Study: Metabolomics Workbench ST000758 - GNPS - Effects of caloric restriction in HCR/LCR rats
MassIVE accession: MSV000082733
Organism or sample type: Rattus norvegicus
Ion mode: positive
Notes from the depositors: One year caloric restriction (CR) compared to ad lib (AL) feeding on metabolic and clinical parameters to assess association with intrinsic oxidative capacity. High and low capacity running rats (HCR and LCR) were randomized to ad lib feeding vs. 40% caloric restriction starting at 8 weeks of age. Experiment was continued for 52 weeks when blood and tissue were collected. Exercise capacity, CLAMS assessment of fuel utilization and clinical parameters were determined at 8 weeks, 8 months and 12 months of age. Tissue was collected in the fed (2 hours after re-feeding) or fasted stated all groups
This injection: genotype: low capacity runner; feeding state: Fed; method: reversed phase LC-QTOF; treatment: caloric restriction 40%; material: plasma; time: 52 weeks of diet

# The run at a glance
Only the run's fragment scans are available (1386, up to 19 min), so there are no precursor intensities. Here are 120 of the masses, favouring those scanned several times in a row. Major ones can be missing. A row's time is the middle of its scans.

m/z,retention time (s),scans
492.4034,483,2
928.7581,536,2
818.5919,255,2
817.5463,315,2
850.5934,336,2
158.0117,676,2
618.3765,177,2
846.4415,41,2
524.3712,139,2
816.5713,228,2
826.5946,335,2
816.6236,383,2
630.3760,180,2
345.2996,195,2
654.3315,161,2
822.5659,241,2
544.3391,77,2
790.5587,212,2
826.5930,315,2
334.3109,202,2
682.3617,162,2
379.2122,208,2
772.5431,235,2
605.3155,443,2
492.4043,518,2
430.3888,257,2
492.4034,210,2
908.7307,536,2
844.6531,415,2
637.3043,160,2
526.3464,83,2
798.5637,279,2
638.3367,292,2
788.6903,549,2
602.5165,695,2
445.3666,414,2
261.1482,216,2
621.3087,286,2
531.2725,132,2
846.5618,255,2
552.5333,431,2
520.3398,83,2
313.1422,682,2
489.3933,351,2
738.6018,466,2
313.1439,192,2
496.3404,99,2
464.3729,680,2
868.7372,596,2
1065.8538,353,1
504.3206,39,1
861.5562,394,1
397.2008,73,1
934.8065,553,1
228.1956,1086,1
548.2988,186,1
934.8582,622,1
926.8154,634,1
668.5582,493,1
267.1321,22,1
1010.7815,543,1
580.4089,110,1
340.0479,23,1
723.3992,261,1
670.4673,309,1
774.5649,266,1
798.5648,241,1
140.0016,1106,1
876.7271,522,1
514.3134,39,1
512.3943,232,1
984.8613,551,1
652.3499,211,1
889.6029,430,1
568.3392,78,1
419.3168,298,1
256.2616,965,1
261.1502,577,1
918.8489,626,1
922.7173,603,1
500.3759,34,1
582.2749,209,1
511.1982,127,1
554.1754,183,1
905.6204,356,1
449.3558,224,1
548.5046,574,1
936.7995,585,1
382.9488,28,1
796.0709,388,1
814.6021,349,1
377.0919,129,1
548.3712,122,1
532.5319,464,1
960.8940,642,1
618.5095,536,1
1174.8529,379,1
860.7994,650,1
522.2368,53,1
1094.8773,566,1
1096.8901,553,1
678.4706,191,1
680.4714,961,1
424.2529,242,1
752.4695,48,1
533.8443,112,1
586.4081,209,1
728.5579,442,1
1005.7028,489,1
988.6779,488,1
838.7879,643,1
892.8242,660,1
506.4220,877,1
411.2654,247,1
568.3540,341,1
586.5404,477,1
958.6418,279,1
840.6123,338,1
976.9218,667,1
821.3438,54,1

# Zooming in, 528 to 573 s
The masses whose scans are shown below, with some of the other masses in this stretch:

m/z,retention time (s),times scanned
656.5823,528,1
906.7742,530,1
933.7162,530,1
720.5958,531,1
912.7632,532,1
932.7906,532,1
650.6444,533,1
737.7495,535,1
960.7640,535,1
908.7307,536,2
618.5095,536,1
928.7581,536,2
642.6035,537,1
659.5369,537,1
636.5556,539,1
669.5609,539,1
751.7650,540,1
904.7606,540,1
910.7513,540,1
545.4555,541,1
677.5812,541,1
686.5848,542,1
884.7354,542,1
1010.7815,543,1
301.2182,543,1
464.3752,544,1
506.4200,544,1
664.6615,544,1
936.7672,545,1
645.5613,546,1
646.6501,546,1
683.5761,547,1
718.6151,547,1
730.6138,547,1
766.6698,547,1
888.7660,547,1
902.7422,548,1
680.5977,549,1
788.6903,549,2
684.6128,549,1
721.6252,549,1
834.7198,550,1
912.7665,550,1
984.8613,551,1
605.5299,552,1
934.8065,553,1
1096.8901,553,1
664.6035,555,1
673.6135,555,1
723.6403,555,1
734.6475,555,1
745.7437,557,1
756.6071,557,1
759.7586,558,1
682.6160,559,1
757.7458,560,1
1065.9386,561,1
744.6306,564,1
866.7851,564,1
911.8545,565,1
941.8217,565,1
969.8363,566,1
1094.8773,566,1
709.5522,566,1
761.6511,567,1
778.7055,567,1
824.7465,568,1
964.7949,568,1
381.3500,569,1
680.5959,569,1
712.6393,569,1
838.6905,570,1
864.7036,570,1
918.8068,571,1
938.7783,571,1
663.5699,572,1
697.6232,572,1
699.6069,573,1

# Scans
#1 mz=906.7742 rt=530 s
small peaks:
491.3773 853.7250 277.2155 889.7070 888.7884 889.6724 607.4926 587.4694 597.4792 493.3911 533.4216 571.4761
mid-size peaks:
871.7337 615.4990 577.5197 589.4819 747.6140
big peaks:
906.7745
Composition C55H104NO8+; not identified further. Estimated probability 0.99. Class: Glycerolipids.
Peak assignments:
- 277.2155 C18H29O2+
- 577.5197 C37H69O4+
- 589.4819 C37H65O5+
- 607.4926 C37H67O6+
- 747.6140 C46H83O7+
- 853.7250 C55H97O6+ (2 H2O + NH3 lost)
- 906.7745 C55H104NO8+ precursor

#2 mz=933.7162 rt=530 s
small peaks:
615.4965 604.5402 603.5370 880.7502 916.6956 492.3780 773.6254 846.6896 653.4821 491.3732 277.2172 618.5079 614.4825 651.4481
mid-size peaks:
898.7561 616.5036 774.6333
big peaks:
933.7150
Composition C57H98NaO8+; not identified further. Estimated probability 0.92. Class: Glycerolipids. Another ion of the same compound would help confirm this.
Peak assignments:
- 277.2172 C18H29O2+
- 653.4821 C41H65O6+
- 773.6254 C46H86NaO7+
- 933.7150 C57H98NaO8+ precursor

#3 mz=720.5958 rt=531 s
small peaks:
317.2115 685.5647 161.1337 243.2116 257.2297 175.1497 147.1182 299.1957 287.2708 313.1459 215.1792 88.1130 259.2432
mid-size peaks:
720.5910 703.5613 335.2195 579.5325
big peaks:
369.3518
Tentatively CCCCCC(O)C=CC1C(=O)C=CC1CC=CCCCC(=O)OC1CCC2(C)C(=CCC3C2CCC2(C)C(C(C)CCCC(C)C)CCC32)C1 (C47H74O4, [M+NH4]+). Estimated probability 0.70. Class: Steroids and steroid derivatives.
Chance of each structure for C47H74O4 [M+NH4]+:
- 0.70 CCCCCC(O)C=CC1C(=O)C=CC1CC=CCCCC(=O)OC1CCC2(C)C(=CCC3C2CCC2(C)C(C(C)CCCC(C)C)CCC32)C1
- 0.30 none of these
Peak assignments:
- 317.2115 C20H29O3+
- 369.3518 C27H45+
- 720.5910 C47H78NO4+ precursor

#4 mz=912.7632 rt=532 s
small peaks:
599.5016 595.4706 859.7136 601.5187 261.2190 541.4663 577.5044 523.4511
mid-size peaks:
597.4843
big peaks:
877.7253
Tentative composition C57H102NO7+.
Peak assignments:
- 599.5016 C39H67O4+
- 877.7253 C57H97O6+ (H2O + NH3 lost)

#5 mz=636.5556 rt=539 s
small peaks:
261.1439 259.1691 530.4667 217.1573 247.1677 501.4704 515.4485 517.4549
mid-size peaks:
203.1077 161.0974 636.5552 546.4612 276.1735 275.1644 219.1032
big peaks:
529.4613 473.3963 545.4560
Tentative composition C39H74NO5+. Some main peaks are unassigned, so the spectrum may be mixed.

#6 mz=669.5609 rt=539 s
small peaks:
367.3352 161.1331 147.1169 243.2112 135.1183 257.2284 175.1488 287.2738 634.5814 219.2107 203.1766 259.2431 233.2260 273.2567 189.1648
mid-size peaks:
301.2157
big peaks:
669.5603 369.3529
[M+H]+ of C47H72O2; a weak lead is CC(C=CC1=C(C)CCCC1(C)C)=CC=CC(C)=CC(=O)OC1CCC2(C)C(=CCC3C2CCC2(C)C(C(C)CCCC(C)C)CCC32)C1 or something close to it. Estimated probability 0.51.
Chance of each structure for C47H72O2 [M+H]+:
- 0.13 CC(C=CC1=C(C)CCCC1(C)C)=CC=CC(C)=CC(=O)OC1CCC2(C)C(=CCC3C2CCC2(C)C(C(C)CCCC(C)C)CCC32)C1
- 0.11 CC(C=CC1=C(C)CCCC1(C)C)=CC=CC(C)=CC(=O)OC1CCC2(C)C(=CCC3C4CC(C(C)CCCC(C)C)CC4(C)CCC32)C1
- 0.76 none of these
Peak assignments:
- 301.2157 C20H29O2+
- 367.3352 C27H43+
- 369.3529 C27H45+
- 669.5603 C47H73O2+ precursor

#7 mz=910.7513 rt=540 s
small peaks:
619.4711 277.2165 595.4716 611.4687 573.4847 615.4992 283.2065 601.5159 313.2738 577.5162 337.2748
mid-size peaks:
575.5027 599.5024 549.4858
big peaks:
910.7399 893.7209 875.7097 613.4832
Likely formula C57H96O7 ([M+NH4]+, ion C57H100NO7+). Estimated probability 0.95. Class: Glycerolipids.
Peak assignments:
- 277.2165 C18H29O2+
- 283.2065 C20H27O+
- 549.4858 C35H65O4+
- 575.5027 C37H67O4+
- 595.4716 C39H63O4+
- 599.5024 C39H67O4+
- 611.4687 C39H63O5+
- 613.4832 C39H65O5+
- 615.4992 C39H67O5+
- 875.7097 C57H95O6+ (H2O + NH3 lost)
- 893.7209 C57H97O7+ (NH3 lost)

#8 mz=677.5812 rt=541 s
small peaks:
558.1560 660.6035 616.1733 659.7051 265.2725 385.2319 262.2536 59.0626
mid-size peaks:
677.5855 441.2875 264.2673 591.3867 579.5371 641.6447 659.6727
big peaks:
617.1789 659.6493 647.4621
Tentative composition C41H77N2O5+. Another ion of the same compound would help confirm this. Some main peaks are unassigned, so the spectrum may be mixed.

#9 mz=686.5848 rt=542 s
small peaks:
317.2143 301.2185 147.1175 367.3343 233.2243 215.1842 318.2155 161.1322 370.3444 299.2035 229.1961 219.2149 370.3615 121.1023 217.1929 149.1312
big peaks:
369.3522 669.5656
Elutes with scan 6, and the two masses fit one molecule, C47H72O2, as [M+H]+ there and [M+NH4]+ here. Level 3: CE 20:6 | C47H72O2 | [M+NH4]+.
Peak assignments:
- 147.1175 C11H15+
- 301.2185 C20H29O2+
- 369.3522 C27H45+
- 669.5656 C47H73O2+ (NH3 lost)

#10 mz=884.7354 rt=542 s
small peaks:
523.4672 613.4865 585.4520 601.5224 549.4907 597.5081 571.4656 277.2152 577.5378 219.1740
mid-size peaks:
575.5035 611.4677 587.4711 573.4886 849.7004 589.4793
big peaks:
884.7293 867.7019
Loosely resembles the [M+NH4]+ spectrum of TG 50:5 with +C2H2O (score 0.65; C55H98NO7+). Precursor loses H2O + NH3 to 849.7004.

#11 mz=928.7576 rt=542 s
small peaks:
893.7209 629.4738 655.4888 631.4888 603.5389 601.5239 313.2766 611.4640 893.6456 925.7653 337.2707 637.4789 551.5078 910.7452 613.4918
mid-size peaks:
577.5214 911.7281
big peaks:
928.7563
Composition C57H102NO8+; not identified further.

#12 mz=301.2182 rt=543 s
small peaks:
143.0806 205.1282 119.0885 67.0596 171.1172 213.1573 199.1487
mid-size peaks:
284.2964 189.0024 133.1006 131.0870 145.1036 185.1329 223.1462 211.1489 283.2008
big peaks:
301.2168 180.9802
By mass alone: 171.1172 C13H15+, 131.0870 C10H11+.

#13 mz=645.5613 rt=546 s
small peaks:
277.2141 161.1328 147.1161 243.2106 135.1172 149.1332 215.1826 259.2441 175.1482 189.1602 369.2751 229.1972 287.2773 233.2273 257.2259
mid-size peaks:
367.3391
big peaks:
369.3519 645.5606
A weak lead: CE 18:4, C45H72O2, [M+H]+. Estimated probability 0.60.
Peak assignments:
- 367.3391 C27H43+
- 369.3519 C27H45+
- 645.5606 C45H73O2+ precursor

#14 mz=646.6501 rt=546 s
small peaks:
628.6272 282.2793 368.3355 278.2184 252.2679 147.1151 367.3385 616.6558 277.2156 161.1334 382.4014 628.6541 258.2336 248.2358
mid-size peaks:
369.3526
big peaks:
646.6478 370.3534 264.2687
Tentative composition C43H84NO2+.

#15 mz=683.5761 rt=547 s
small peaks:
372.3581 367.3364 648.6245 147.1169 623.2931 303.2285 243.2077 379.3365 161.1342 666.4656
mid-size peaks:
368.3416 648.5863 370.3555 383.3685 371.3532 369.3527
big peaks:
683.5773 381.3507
[M+H]+ of C48H74O2; a weak lead is CCC=CCC=CCC=CCC=CCC=CCCCC(=O)OC1CCC2(C)C(=CCC3C2CCC2(C)C(C(C)C=CC(C)C(C)C)CCC32)C1 or something close to it.

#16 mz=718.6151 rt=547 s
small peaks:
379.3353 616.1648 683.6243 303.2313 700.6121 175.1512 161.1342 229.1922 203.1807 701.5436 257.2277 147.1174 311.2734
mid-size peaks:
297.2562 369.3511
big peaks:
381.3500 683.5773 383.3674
Likely formula C48H76O3 ([M+NH4]+, ion C48H80NO3+).

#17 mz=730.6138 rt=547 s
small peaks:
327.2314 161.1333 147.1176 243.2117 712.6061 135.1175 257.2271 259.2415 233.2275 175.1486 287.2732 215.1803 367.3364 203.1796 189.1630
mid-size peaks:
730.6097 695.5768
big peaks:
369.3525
Likely the lipid CE 22:6;O (C49H76O3, [M+NH4]+). Estimated probability 0.85.
Peak assignments:
- 369.3525 C27H45+
- 695.5768 C49H75O2+ (H2O + NH3 lost)
- 730.6097 C49H80NO3+ precursor

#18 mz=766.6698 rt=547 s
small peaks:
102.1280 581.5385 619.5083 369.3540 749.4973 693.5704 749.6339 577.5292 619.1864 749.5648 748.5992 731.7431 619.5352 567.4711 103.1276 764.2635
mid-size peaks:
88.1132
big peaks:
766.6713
By mass alone: 102.1280 C6H16N+, 88.1132 C5H14N+.

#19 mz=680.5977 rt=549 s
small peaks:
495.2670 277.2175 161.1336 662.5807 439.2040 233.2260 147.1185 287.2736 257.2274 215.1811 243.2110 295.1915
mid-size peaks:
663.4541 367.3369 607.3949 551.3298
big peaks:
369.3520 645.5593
Likely formula C45H74O3 ([M+NH4]+, ion C45H78NO3+). Estimated probability 0.99. Class: Steroids and steroid derivatives.
Peak assignments:
- 277.2175 C18H29O2+
- 367.3369 C27H43+
- 369.3520 C27H45+
- 645.5593 C45H73O2+ (H2O + NH3 lost)

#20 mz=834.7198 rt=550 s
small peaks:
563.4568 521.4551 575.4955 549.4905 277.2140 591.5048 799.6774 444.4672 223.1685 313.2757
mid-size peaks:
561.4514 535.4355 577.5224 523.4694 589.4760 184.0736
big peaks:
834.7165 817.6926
Tentative composition C51H96NO7+.
Peak assignments:
- 223.1685 C14H23O2+
- 313.2757 C19H37O3+
- 521.4551 C33H61O4+
- 535.4355 C33H59O5+
- 549.4905 C35H65O4+
- 561.4514 C35H61O5+
- 575.4955 C36H65NO4+•
- 577.5224 C37H69O4+
- 817.6926 C51H93O7+ (NH3 lost)
- 834.7165 C51H96NO7+ precursor

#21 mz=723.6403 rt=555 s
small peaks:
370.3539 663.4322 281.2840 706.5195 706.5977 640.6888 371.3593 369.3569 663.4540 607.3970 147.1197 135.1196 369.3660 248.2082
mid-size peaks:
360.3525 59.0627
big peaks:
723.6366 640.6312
Tentative composition C47H83N2O3+. Another ion of the same compound would help confirm this. Estimated probability 0.85.
Peak assignments:
- 281.2840 C19H37O+
- 360.3525 C24H44N2+•
- 640.6312 C43H80N2O+•
- 723.6366 C47H83N2O3+ precursor

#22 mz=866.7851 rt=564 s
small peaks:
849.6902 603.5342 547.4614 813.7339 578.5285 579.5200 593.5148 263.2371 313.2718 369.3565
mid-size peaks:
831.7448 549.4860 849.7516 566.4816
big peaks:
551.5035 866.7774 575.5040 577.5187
Likely formula C53H100O7 ([M+NH4]+, ion C53H104NO7+). Estimated probability 0.93. Class: Glycerolipids.
Peak assignments:
- 547.4614 C31H63O7+
- 549.4860 C35H65O4+
- 551.5035 C35H67O4+
- 566.4816 C34H64NO5+
- 577.5187 C37H69O4+
- 813.7339 C53H97O5+ (2 H2O + NH3 lost)
- 831.7448 C53H99O6+ (H2O + NH3 lost)
- 849.7516 C53H101O7+ (NH3 lost)
- 866.7774 C53H104NO7+ precursor

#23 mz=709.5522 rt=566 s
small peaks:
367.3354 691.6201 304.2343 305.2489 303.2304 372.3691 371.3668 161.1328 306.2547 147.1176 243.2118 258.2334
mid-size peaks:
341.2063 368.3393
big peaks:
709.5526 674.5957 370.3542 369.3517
Composition C47H74NaO3+; not identified further. Another ion of the same compound would help confirm this.

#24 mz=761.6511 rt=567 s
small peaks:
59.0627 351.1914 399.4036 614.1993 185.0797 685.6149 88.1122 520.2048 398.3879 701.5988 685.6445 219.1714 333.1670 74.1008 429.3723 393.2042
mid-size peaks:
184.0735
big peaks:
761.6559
Lipid: SM 38:0;O2 (C43H89N2O6P, [M+H]+). Only the total of carbons and double bonds is known.
Peak assignments:
- 88.1122 C5H14N+
- 184.0735 C5H15NO4P+
- 219.1714 C10H23N2O3+
- 701.5988 C40H82N2O5P+ (C3H8O lost)
- 761.6559 C43H90N2O6P+ precursor

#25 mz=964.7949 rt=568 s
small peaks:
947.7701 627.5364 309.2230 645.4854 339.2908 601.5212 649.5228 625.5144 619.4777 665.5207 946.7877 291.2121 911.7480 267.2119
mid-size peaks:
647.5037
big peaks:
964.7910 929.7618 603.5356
Precursor loses NH3 to 947.7701, H2O + NH3 to 929.7618.

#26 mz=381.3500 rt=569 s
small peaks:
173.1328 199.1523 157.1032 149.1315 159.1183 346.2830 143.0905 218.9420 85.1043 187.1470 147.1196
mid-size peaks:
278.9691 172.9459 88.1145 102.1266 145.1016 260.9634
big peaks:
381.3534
Tentative composition C28H45+. A better scan would help confirm this.

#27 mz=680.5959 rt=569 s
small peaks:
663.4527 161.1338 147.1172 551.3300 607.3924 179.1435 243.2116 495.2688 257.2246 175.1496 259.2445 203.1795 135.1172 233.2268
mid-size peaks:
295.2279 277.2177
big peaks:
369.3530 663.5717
Likely formula C45H74O3 ([M+NH4]+, ion C45H78NO3+). Estimated probability 1.00. Class: Steroids and steroid derivatives.
Chance of each structure for C45H74O3 [M+NH4]+:
- 0.14 CCCCCc1oc(CCCCCCC(=O)OC2CCC3(C)C(=CCC4C3CCC3(C)C(C(C)CCCC(C)C)CCC43)C2)c(C)c1C
- 0.10 CCCc1oc(CCCCCCCCC(=O)OC2CCC3(C)C(=CCC4C3CCC3(C)C(C(C)CCCC(C)C)CCC43)C2)c(C)c1C
- 0.76 none of these
Peak assignments:
- 277.2177 C18H29O2+
- 295.2279 C18H31O3+
- 369.3530 C27H45+
- 663.5717 C45H75O3+ (NH3 lost)

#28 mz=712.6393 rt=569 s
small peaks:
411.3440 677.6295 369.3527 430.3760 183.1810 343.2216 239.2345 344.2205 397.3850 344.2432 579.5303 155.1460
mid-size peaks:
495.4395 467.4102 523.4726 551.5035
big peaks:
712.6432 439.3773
Tentative composition C43H86NO6+.
Peak assignments:
- 369.3527 C27H45+
- 439.3773 C27H51O4+
- 467.4102 C29H55O4+
- 495.4395 C31H59O4+
- 523.4726 C33H63O4+
- 551.5035 C35H67O4+
- 712.6432 C43H86NO6+ precursor

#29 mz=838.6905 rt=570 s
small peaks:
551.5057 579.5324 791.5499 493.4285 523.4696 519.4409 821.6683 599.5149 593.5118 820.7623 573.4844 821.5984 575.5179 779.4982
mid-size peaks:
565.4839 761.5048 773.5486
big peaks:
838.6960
Tentative composition C53H92NO6+.
Peak assignments:
- 493.4285 C31H57O4+
- 519.4409 C33H59O4+
- 551.5057 C35H67O4+
- 565.4839 C35H65O5+
- 575.5179 C41H67O+
- 593.5118 C37H69O5+
- 821.6683 C53H89O6+ (NH3 lost)
- 838.6960 C53H92NO6+ precursor

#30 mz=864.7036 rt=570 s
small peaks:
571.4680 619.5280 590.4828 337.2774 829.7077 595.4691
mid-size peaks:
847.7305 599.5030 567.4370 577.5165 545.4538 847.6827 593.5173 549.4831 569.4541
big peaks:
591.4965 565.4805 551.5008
[M+NH4]+ of TG 52:8, C55H90O6 (rule-based lipid annotation).
Peak assignments:
- 590.4828 C36H64NO5+
- 591.4965 C37H67O5+
- 593.5173 C37H69O5+
- 599.5030 C39H67O4+
- 619.5280 C39H71O5+
- 847.6827 C55H91O6+ (NH3 lost)

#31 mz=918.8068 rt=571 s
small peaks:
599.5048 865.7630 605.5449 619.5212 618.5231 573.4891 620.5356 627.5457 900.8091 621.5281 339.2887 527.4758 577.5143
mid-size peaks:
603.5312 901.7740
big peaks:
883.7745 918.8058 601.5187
Tentative: TG 54:3;O (C57H104O7, [M+NH4]+). Belongs to triacylglycerol.
Peak assignments:
- 601.5187 C39H69O4+
- 883.7745 C57H103O6+ (H2O + NH3 lost)
- 918.8058 C57H108NO7+ precursor

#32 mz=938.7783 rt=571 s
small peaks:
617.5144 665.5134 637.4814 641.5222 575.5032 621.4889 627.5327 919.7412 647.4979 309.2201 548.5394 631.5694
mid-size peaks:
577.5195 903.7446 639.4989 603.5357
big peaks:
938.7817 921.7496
Tentative composition C59H104NO7+. Estimated probability 0.89. Class: Glycerolipids.
Peak assignments:
- 575.5032 C37H67O4+
- 577.5195 C37H69O4+
- 603.5357 C39H71O4+
- 617.5144 C39H69O5+
- 621.4889 C41H65O4+
- 627.5327 C41H71O4+
- 637.4814 C41H65O5+
- 639.4989 C41H67O5+
- 665.5134 C43H69O5+
- 903.7446 C59H99O6+ (H2O + NH3 lost)
- 938.7817 C59H104NO7+ precursor

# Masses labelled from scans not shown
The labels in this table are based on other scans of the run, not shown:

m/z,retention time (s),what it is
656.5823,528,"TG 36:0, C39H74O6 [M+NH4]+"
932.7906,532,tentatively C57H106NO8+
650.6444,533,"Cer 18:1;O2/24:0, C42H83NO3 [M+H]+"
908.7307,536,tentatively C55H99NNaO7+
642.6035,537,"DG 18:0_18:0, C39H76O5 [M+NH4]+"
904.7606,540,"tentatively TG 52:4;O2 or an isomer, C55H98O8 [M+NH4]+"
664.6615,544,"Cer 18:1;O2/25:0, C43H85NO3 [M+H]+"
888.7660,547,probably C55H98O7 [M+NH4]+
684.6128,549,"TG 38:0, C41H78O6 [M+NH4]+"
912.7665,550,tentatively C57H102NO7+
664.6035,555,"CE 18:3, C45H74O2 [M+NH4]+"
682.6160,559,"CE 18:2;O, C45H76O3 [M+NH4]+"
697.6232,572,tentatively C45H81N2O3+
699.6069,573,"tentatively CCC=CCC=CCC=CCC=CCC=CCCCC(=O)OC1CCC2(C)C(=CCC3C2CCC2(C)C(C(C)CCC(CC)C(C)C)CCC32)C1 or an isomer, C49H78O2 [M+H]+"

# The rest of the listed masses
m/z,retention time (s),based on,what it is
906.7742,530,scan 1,C55H104NO8+
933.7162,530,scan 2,probably C57H98NaO8+
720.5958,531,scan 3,"tentatively CCCCCC(O)C=CC1C(=O)C=CC1CC=CCCCC(=O)OC1CCC2(C)C(=CCC3C2CCC2(C)C(C(C)CCCC(C)C)CCC32)C1, C47H74O4 [M+NH4]+"
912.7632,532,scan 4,tentatively C57H102NO7+
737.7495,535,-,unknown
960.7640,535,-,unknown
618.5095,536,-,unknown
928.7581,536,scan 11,probably C57H102NO8+
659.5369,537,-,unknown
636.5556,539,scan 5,tentatively C39H74NO5+ (the spectrum may be mixed)
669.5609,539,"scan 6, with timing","tentatively CC(C=CC1=C(C)CCCC1(C)C)=CC=CC(C)=CC(=O)OC1CCC2(C)C(=CCC3C2CCC2(C)C(C(C)CCCC(C)C)CCC32)C1 or an isomer, C47H72O2 [M+H]+, though it may just be [M+H]+ of the molecule that gives 686.5848 (CE 20:6)"
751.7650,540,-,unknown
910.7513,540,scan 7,probably C57H96O7 [M+NH4]+
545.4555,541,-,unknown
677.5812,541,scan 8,tentatively C41H77N2O5+ (the spectrum may be mixed)
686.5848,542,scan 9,"CE 20:6, C47H72O2 [M+NH4]+"
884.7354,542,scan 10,unknown
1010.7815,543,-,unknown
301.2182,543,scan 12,unknown
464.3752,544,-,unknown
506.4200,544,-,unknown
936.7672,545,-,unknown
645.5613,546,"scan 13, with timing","tentatively CE 18:4, C45H72O2 [M+H]+, though it may just be [M+H-H2O]+ of the molecule that gives 680.5977 (C45H74O3)"
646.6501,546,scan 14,tentatively C43H84NO2+
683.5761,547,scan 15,"tentatively CCC=CCC=CCC=CCC=CCC=CCCCC(=O)OC1CCC2(C)C(=CCC3C2CCC2(C)C(C(C)C=CC(C)C(C)C)CCC32)C1 or an isomer, C48H74O2 [M+H]+"
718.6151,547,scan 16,probably C48H76O3 [M+NH4]+
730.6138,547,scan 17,"likely CE 22:6;O, C49H76O3 [M+NH4]+"
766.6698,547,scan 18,unknown
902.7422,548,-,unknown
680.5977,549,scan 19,probably C45H74O3 [M+NH4]+
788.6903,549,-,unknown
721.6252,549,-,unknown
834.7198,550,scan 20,tentatively C51H96NO7+
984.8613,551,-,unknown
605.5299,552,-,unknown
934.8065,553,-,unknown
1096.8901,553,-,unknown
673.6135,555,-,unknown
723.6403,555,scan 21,tentatively C47H83N2O3+
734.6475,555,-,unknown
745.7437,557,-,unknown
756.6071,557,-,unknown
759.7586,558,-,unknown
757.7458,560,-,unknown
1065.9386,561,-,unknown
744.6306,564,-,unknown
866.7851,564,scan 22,probably C53H100O7 [M+NH4]+
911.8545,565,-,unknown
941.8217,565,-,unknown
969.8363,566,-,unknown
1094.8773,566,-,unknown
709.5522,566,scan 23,probably C47H74NaO3+
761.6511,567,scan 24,"SM 38:0;O2, C43H89N2O6P [M+H]+"
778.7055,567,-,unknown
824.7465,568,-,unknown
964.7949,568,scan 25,unknown
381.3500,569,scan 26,tentatively C28H45+
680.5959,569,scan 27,probably C45H74O3 [M+NH4]+
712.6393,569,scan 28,tentatively C43H86NO6+
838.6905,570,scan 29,tentatively C53H92NO6+
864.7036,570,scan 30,"TG 52:8, C55H90O6 [M+NH4]+"
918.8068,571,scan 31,"tentatively TG 54:3;O or an isomer, C57H104O7 [M+NH4]+"
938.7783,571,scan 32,tentatively C59H104NO7+
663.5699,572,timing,probably [M+H]+ of the molecule that gives 680.5959 (C45H74O3)

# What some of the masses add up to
- At 569 s, 2 masses probably come from one molecule, C45H74O3: 680.5959 [M+NH4]+ and 663.5699 [M+H]+.